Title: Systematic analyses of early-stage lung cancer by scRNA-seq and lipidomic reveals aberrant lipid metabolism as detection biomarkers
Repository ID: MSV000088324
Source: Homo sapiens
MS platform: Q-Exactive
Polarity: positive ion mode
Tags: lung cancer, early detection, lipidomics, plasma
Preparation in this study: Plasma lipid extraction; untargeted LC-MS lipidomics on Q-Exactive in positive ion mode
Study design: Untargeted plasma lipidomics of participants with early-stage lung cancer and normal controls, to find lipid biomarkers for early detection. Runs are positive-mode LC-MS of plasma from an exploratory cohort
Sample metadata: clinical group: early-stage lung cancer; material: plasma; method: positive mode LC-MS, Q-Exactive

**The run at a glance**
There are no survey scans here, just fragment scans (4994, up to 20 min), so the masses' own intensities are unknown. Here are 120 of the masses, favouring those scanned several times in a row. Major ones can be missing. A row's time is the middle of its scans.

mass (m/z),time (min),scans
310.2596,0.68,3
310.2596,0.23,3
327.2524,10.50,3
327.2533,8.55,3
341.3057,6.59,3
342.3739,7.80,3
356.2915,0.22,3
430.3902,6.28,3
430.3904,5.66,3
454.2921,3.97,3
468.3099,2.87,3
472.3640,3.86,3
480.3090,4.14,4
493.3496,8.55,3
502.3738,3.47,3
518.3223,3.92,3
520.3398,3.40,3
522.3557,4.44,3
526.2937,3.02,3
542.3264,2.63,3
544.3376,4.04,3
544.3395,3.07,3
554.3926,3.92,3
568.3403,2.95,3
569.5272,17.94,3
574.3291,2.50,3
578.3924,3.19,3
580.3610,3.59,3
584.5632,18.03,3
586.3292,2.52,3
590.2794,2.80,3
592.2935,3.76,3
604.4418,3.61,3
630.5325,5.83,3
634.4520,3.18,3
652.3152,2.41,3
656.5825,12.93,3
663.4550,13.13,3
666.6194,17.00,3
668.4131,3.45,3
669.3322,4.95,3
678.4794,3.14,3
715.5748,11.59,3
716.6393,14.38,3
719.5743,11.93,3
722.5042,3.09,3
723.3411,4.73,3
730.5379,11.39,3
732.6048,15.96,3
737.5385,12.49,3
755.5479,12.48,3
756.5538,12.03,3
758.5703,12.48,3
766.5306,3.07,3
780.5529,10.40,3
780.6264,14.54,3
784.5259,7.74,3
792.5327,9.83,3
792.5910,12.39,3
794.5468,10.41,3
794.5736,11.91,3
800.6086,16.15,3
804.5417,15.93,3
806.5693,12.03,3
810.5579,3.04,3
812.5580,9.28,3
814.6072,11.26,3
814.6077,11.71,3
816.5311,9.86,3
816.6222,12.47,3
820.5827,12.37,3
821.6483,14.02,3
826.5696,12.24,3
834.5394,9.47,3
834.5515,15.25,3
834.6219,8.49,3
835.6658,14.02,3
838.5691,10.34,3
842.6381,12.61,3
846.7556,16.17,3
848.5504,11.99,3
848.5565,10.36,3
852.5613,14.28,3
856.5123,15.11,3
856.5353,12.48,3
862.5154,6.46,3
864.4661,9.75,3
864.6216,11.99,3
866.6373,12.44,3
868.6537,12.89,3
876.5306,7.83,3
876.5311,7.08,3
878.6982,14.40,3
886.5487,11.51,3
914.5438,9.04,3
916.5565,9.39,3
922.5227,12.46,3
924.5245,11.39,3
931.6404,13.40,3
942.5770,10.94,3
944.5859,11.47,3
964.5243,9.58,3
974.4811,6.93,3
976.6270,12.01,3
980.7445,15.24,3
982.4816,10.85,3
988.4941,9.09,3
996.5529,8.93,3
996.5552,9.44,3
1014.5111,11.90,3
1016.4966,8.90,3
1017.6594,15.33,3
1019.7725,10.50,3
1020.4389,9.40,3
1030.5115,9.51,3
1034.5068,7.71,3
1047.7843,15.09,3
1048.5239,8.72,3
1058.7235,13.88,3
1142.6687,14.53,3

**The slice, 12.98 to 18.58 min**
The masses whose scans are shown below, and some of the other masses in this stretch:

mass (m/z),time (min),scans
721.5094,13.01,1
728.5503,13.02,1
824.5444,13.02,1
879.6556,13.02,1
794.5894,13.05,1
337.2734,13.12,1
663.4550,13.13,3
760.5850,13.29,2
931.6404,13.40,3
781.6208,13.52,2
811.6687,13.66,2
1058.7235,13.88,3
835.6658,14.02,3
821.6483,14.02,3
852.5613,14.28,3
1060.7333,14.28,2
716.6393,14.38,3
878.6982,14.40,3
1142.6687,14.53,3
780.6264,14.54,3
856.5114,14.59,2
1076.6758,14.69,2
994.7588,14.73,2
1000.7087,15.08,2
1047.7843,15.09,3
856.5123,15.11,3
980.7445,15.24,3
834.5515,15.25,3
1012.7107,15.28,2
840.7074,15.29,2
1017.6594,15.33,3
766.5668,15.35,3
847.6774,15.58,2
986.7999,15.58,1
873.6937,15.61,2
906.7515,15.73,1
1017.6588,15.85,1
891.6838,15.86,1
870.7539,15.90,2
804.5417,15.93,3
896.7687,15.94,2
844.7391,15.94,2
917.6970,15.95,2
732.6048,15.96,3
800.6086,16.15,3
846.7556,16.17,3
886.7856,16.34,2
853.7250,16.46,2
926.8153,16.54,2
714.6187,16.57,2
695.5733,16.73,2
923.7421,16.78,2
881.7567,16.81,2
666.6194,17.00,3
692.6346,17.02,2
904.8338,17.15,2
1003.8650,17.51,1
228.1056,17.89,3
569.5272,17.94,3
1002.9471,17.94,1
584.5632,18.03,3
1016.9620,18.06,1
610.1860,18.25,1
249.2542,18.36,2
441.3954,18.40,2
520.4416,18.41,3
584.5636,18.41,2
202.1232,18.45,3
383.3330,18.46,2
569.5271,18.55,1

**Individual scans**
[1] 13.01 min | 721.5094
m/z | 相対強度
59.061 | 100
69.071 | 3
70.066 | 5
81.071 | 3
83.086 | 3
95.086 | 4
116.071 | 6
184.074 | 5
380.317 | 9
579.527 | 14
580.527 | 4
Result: Tentative composition C44H70N2O4P+. This ion alone may not settle the call. Estimated probability 0.60.
Peaks:
  579.527: C39H67N2O+
  70.066: C4H8N+
  59.061: C2H7N2+

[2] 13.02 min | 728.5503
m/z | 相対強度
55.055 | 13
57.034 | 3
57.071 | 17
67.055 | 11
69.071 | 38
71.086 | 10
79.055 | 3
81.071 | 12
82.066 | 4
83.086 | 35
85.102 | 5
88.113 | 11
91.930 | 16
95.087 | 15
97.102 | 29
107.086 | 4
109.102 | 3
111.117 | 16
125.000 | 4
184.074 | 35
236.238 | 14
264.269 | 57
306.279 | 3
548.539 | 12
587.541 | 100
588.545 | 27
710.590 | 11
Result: Small ions: 111.117 C8H15+, 97.102 C7H13+, 95.087 C7H11+, 88.113 C5H14N+, 83.086 C6H11+, 81.071 C6H9+, 71.086 C5H11+, 69.071 C5H9+, 67.055 C5H7+, 57.071 C4H9+, 55.055 C4H7+.

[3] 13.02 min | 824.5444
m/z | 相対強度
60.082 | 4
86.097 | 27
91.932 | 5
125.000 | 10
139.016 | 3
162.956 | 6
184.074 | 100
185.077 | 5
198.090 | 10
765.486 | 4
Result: Tentative composition C45H79NO10P+.
Peaks:
  198.090: C6H17NO4P+
  125.000: C2H6O4P+
  86.097: C5H12N+

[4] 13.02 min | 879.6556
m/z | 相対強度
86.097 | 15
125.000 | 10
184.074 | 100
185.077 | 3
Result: Tentative composition C50H92N2O8P+. This ion alone may not settle the call. Estimated probability 0.73.
Peaks:
  125.000: C2H6O4P+
  86.097: C5H12N+

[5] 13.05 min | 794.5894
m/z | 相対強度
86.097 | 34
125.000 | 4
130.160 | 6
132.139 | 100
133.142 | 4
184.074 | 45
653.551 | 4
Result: Small ions: 132.139 C7H18NO+, 130.160 C8H20N+, 86.097 C5H12N+.

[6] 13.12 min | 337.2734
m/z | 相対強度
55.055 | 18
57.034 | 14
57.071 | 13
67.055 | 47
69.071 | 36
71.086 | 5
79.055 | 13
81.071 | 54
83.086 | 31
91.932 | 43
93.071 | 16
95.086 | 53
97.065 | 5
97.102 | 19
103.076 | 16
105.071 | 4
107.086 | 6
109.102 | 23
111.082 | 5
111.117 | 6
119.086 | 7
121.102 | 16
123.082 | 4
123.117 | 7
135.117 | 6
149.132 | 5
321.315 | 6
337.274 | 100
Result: A weak lead: MG 18:2, C21H38O4, [M+H-H2O]+. Estimated probability 0.63.
Peaks:
  337.274: C21H37O3+ (precursor)
  149.132: C11H17+
  135.117: C10H15+
  123.117: C9H15+
  123.082: C8H11O+
  121.102: C9H13+
  119.086: C9H11+
  111.117: C8H15+
  111.082: C7H11O+
  109.102: C8H13+
  107.086: C8H11+
  105.071: C8H9+
  103.076: C5H11O2+
  97.102: C7H13+
  97.065: C6H9O+
  95.086: C7H11+
  93.071: C7H9+
  83.086: C6H11+
  81.071: C6H9+
  79.055: C6H7+
  71.086: C5H11+
  69.071: C5H9+
  67.055: C5H7+
  57.071: C4H9+
  57.034: C3H5O+
  55.055: C4H7+

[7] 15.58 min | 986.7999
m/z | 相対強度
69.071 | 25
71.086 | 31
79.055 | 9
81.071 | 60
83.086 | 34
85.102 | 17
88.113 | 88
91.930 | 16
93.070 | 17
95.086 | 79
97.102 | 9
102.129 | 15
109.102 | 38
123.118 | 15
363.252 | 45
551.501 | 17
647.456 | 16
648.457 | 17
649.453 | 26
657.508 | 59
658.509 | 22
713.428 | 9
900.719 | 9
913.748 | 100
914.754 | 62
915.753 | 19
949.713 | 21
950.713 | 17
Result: Small ions: 123.118 C9H15+, 109.102 C8H13+, 102.129 C6H16N+, 97.102 C7H13+, 95.086 C7H11+, 93.070 C7H9+, 88.113 C5H14N+, 85.102 C6H13+, 83.086 C6H11+, 81.071 C6H9+, 79.055 C6H7+, 71.086 C5H11+, 69.071 C5H9+.

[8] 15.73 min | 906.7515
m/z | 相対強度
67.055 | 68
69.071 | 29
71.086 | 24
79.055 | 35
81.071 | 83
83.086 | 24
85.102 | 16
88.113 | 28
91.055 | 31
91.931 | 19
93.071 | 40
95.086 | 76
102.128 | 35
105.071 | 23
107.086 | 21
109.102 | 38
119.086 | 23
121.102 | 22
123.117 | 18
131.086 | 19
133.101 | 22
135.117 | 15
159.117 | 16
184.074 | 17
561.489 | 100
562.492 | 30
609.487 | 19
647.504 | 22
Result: Composition C58H100NO6+; not identified further. Estimated probability 0.99. Likely class: Glycerolipids.
Peaks:
  647.504: C43H67O4+
  609.487: C40H65O4+
  561.489: C36H65O4+
  159.117: C12H15+
  135.117: C10H15+
  133.101: C10H13+
  131.086: C10H11+
  123.117: C9H15+
  121.102: C9H13+
  119.086: C9H11+
  109.102: C8H13+
  107.086: C8H11+
  105.071: C8H9+
  95.086: C7H11+
  93.071: C7H9+
  91.055: C7H7+
  85.102: C6H13+
  83.086: C6H11+
  81.071: C6H9+
  79.055: C6H7+
  71.086: C5H11+
  69.071: C5H9+
  67.055: C5H7+

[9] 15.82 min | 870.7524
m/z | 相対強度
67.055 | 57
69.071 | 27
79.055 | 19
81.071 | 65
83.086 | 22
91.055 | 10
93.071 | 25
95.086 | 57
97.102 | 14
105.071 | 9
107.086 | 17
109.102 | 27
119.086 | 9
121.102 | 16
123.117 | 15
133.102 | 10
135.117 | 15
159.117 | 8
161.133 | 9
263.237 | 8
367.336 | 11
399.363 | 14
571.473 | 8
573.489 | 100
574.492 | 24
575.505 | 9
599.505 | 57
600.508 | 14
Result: triacylglycerol; TG 52:5; C55H96O6; [M+NH4]+. Only the total of carbons and double bonds is known.
Peaks:
  599.505: C39H67O4+
  575.505: C37H67O4+
  573.489: C37H65O4+
  571.473: C37H63O4+
  399.363: C28H47O+
  367.336: C27H43+
  263.237: C18H31O+
  161.133: C12H17+
  159.117: C12H15+
  135.117: C10H15+
  133.102: C10H13+
  123.117: C9H15+
  121.102: C9H13+
  119.086: C9H11+
  109.102: C8H13+
  107.086: C8H11+
  105.071: C8H9+
  97.102: C7H13+
  95.086: C7H11+
  93.071: C7H9+
  91.055: C7H7+
  83.086: C6H11+
  81.071: C6H9+
  79.055: C6H7+
  69.071: C5H9+
  67.055: C5H7+

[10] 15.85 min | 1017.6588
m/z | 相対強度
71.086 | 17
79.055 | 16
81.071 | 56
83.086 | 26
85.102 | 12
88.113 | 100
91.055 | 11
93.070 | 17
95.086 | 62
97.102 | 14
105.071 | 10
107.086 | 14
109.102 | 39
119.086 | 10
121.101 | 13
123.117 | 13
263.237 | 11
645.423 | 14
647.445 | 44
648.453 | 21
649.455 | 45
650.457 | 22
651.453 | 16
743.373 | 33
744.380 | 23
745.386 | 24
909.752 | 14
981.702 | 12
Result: Small ions: 119.086 C9H11+, 109.102 C8H13+, 107.086 C8H11+, 105.071 C8H9+, 97.102 C7H13+, 95.086 C7H11+, 93.070 C7H9+, 91.055 C7H7+, 88.113 C5H14N+, 85.102 C6H13+, 83.086 C6H11+, 81.071 C6H9+, 79.055 C6H7+, 71.086 C5H11+.

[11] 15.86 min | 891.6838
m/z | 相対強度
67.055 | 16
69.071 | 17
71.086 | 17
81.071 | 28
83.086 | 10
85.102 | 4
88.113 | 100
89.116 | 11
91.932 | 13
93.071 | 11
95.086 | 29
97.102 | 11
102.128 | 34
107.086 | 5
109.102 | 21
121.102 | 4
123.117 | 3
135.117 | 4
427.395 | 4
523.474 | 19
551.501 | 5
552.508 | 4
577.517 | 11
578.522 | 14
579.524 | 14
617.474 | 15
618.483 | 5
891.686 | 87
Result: Elutes with scan 9, and together they fit one molecule, C55H96O6, as [M+NH4]+ there and [M+K]+ here. That would make the ion C55H96KO6+.
Peaks:
  891.686: C55H96KO6+ (precursor)
  617.474: C40H66KO2+
  577.517: C39H70K+
  551.501: C37H68K+
  523.474: C33H63O4+
  109.102: C8H13+
  107.086: C8H11+
  97.102: C7H13+
  95.086: C7H11+
  93.071: C7H9+
  85.102: C6H13+
  83.086: C6H11+
  81.071: C6H9+
  71.086: C5H11+
  69.071: C5H9+
  67.055: C5H7+

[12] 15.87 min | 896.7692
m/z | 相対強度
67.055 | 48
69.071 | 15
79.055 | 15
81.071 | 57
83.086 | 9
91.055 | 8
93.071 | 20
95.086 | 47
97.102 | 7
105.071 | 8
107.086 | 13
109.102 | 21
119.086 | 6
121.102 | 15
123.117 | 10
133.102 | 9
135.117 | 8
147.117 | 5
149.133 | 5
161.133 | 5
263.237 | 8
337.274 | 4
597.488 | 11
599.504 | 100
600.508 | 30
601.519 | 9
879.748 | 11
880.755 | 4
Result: [M+NH4]+ of TG 54:6, C57H98O6 (rule-based lipid annotation). Only the total of carbons and double bonds is known.
Peaks:
  879.748: C57H99O6+ loss of NH3
  601.519: C39H69O4+
  599.504: C39H67O4+
  597.488: C39H65O4+
  337.274: C21H37O3+
  263.237: C18H31O+
  161.133: C12H17+
  149.133: C11H17+
  147.117: C11H15+
  135.117: C10H15+
  133.102: C10H13+
  123.117: C9H15+
  121.102: C9H13+
  119.086: C9H11+
  109.102: C8H13+
  107.086: C8H11+
  105.071: C8H9+
  97.102: C7H13+
  95.086: C7H11+
  93.071: C7H9+
  91.055: C7H7+
  83.086: C6H11+
  81.071: C6H9+
  79.055: C6H7+
  69.071: C5H9+
  67.055: C5H7+

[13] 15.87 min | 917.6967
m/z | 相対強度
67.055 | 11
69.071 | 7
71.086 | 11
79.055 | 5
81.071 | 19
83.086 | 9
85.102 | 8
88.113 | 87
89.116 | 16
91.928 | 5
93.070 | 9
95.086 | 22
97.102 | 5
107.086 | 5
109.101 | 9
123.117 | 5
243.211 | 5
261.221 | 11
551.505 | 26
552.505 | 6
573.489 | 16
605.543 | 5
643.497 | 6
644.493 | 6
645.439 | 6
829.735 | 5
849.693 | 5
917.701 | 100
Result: Appears at about the same time as scan 12, and the two masses fit one molecule, C57H98O6, as [M+NH4]+ there and [M+K]+ here. That would make the ion C57H98KO6+.
Peaks:
  917.701: C57H98KO6+ (precursor)
  829.735: C53H97O6+ loss of C4HK
  643.497: C40H67O6+
  605.543: C41H74K+
  573.489: C37H65O4+
  551.505: C35H67O4+
  261.221: C18H29O+
  243.211: C18H27+
  123.117: C9H15+
  109.101: C8H13+
  107.086: C8H11+
  97.102: C7H13+
  95.086: C7H11+
  93.070: C7H9+
  85.102: C6H13+
  83.086: C6H11+
  81.071: C6H9+
  79.055: C6H7+
  71.086: C5H11+
  69.071: C5H9+
  67.055: C5H7+

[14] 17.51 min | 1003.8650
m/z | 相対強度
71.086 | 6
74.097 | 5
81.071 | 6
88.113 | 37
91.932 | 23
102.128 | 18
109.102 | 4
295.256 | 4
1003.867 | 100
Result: Composition C64H116NaO6+; not identified further. This ion alone may not settle the call.

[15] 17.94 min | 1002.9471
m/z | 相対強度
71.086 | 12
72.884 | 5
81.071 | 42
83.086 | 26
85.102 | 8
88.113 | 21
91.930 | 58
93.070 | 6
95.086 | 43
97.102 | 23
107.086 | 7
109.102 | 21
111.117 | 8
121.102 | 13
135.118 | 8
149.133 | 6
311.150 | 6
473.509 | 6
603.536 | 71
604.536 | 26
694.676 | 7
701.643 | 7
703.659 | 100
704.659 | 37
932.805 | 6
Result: Tentative composition C64H124NO6+. Estimated probability 0.74. Likely class: Glycerolipids.
Peaks:
  703.659: C46H87O4+
  701.643: C46H85O4+
  694.676: C44H88NO4+
  604.536: C38H70NO4+
  603.536: C39H71O4+
  473.509: C34H65+
  311.150: C16H23O6+
  149.133: C11H17+
  135.118: C10H15+
  121.102: C9H13+
  111.117: C8H15+
  109.102: C8H13+
  107.086: C8H11+
  97.102: C7H13+
  95.086: C7H11+
  93.070: C7H9+
  85.102: C6H13+
  83.086: C6H11+
  81.071: C6H9+
  71.086: C5H11+

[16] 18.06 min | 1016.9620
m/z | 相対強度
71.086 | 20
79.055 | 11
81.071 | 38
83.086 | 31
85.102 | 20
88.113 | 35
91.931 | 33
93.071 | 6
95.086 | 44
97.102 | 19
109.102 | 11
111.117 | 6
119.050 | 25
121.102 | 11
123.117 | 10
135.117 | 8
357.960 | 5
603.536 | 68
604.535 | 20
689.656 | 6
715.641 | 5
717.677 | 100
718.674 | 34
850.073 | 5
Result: Composition C65H126NO6+; not identified further. Estimated probability 0.96. Likely class: Glycerolipids. A better scan would help confirm this.
Peaks:
  718.674: C46H88NO4+
  717.677: C47H89O4+
  604.535: C38H70NO4+
  603.536: C39H71O4+
  135.117: C10H15+
  123.117: C9H15+
  121.102: C9H13+
  119.050: C8H7O+
  111.117: C8H15+
  109.102: C8H13+
  97.102: C7H13+
  95.086: C7H11+
  93.071: C7H9+
  85.102: C6H13+
  83.086: C6H11+
  81.071: C6H9+
  79.055: C6H7+
  71.086: C5H11+

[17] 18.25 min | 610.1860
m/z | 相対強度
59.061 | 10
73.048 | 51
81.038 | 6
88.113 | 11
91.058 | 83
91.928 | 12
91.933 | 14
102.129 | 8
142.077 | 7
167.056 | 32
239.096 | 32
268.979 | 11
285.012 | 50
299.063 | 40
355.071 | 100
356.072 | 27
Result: Reads as siloxane background ion. Estimated probability 0.95.

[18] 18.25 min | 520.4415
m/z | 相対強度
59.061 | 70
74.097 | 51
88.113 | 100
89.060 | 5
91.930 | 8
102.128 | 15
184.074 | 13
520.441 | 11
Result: Small ions: 102.128 C6H16N+, 88.113 C5H14N+, 74.097 C4H12N+, 59.061 C2H7N2+.

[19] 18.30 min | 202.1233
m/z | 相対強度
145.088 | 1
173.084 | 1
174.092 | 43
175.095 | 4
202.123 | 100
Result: [M+H]+ of C13H15NO; best candidate, uncertain: 6-ethoxy-2,4-dimethylquinoline, CCOc1ccc2nc(C)cc(C)c2c1. Estimated probability 0.66.
Peaks:
  202.123: C13H16NO+ (precursor)
  174.092: C11H12NO+ loss of C2H4
Candidates for C13H15NO [M+H]+, with the chance of each:
  6-ethoxy-2,4-dimethylquinoline, CCOc1ccc2nc(C)cc(C)c2c1: 0.66
  other: 0.34

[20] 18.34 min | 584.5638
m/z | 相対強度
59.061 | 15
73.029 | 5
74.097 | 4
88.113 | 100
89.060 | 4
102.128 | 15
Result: Small ions: 102.128 C6H16N+, 88.113 C5H14N+, 73.029 C3H5O2+, 59.061 C2H7N2+. Formula candidates: C36H74NO4+, score 0.46.

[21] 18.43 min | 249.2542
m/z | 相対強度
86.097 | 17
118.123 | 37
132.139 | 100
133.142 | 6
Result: Small ions: 132.139 C7H18NO+, 118.123 C6H16NO+.

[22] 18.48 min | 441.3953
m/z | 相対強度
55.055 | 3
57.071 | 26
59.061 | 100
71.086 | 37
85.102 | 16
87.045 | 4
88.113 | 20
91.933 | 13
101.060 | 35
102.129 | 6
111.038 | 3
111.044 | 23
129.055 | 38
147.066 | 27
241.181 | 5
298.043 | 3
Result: Ion C27H53O4+, likely [M+H]+ of C27H52O4; structure open. Estimated probability 0.90. Likely class: Fatty Acyls.
Peaks:
  241.181: C14H25O3+
  147.066: C6H11O4+
  129.055: C6H9O3+
  111.044: C6H7O2+
  101.060: C5H9O2+
  85.102: C6H13+
  71.086: C5H11+
  57.071: C4H9+
Candidates for C27H52O4 [M+H]+, with the chance of each:
  CCCCCCCCCCCCCOC(=O)CCCCC(=O)OCCCCCCCC (in silico): 0.14
  other: 0.86

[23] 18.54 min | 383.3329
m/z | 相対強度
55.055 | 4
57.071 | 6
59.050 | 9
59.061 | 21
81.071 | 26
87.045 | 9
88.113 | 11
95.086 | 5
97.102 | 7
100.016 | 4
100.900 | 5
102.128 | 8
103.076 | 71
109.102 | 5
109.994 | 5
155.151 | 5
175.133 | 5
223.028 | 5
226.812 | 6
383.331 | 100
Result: Small ions: 109.102 C8H13+, 102.128 C6H16N+, 97.102 C7H13+, 95.086 C7H11+, 88.113 C5H14N+, 87.045 C4H7O2+, 81.071 C6H9+, 59.061 C2H7N2+, 59.050 C3H7O+, 57.071 C4H9+, 55.055 C4H7+.

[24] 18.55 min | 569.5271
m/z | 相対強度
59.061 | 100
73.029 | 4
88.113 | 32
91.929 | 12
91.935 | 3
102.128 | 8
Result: Tentative composition C34H69N2O4+. This ion alone may not settle the call. Estimated probability 0.89.
Peaks:
  102.128: C6H16N+
  88.113: C5H14N+
  59.061: C2H7N2+

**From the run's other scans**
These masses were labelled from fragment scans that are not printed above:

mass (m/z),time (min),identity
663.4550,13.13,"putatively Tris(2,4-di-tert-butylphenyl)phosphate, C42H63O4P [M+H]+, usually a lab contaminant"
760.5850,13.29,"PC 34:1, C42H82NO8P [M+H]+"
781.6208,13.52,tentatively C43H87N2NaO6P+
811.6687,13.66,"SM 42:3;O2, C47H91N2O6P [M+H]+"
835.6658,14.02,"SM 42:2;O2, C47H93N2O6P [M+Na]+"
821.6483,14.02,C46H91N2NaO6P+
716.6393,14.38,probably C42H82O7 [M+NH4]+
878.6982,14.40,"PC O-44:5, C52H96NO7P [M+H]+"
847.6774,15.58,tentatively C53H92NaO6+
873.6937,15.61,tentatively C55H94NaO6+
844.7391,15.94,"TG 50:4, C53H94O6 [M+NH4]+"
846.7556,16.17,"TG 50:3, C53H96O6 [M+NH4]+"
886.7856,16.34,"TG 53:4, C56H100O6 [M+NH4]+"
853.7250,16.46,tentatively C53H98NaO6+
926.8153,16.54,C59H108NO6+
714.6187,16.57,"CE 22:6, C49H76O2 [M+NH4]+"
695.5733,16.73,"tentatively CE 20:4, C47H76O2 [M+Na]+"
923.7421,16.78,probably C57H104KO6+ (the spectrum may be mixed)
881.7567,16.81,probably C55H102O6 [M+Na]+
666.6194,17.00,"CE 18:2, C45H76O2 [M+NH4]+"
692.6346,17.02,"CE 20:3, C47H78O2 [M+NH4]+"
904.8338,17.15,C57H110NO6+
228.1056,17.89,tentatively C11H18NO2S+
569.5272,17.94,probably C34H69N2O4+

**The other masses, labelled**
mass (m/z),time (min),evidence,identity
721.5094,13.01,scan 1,tentatively C44H70N2O4P+
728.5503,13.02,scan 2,no label
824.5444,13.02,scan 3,tentatively C45H79NO10P+
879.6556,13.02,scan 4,tentatively C50H92N2O8P+
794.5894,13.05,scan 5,no label
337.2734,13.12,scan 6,"tentatively MG 18:2, C21H38O4 [M+H-H2O]+"
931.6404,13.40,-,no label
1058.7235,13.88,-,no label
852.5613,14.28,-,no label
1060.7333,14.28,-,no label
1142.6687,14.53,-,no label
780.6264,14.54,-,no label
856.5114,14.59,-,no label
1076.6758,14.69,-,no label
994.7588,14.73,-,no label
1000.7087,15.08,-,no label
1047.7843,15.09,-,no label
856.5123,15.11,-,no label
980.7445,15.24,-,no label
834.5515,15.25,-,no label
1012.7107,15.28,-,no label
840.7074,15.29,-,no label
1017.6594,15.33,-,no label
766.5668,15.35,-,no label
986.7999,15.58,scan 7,no label
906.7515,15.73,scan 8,C58H100NO6+
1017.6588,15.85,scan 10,no label
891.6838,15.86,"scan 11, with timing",probably [M+K]+ of the molecule that gives 870.7539 (TG 52:5)
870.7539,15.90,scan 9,"TG 52:5, C55H96O6 [M+NH4]+"
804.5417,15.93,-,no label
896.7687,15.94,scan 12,"TG 54:6, C57H98O6 [M+NH4]+"
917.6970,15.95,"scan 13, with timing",probably [M+K]+ of the molecule that gives 896.7687 (TG 54:6)
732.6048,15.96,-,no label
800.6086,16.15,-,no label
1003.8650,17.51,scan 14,probably C64H116NaO6+
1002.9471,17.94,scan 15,tentatively C64H124NO6+
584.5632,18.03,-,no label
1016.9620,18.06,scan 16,probably C65H126NO6+
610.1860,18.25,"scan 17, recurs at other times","probably a siloxane background ion (perhaps background, or a peak's tail)"
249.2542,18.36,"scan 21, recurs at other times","no label (perhaps background, or a peak's tail)"
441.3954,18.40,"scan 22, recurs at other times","probably C27H52O4 [M+H]+ (perhaps background, or a peak's tail)"
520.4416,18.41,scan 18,no label
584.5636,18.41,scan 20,no label
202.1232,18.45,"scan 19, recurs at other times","tentatively 6-ethoxy-2,4-dimethylquinoline, C13H15NO [M+H]+ (perhaps background, or a peak's tail)"
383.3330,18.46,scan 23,no label
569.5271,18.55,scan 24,tentatively C34H69N2O4+

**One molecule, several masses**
- At 15.90 min, 2 masses probably come from one molecule, TG 52:5 (C55H96O6): 870.7539 [M+NH4]+ and 891.6838 [M+K]+.
- At 15.94 min, 2 masses probably come from one molecule, TG 54:6 (C57H98O6): 896.7687 [M+NH4]+ and 917.6970 [M+K]+.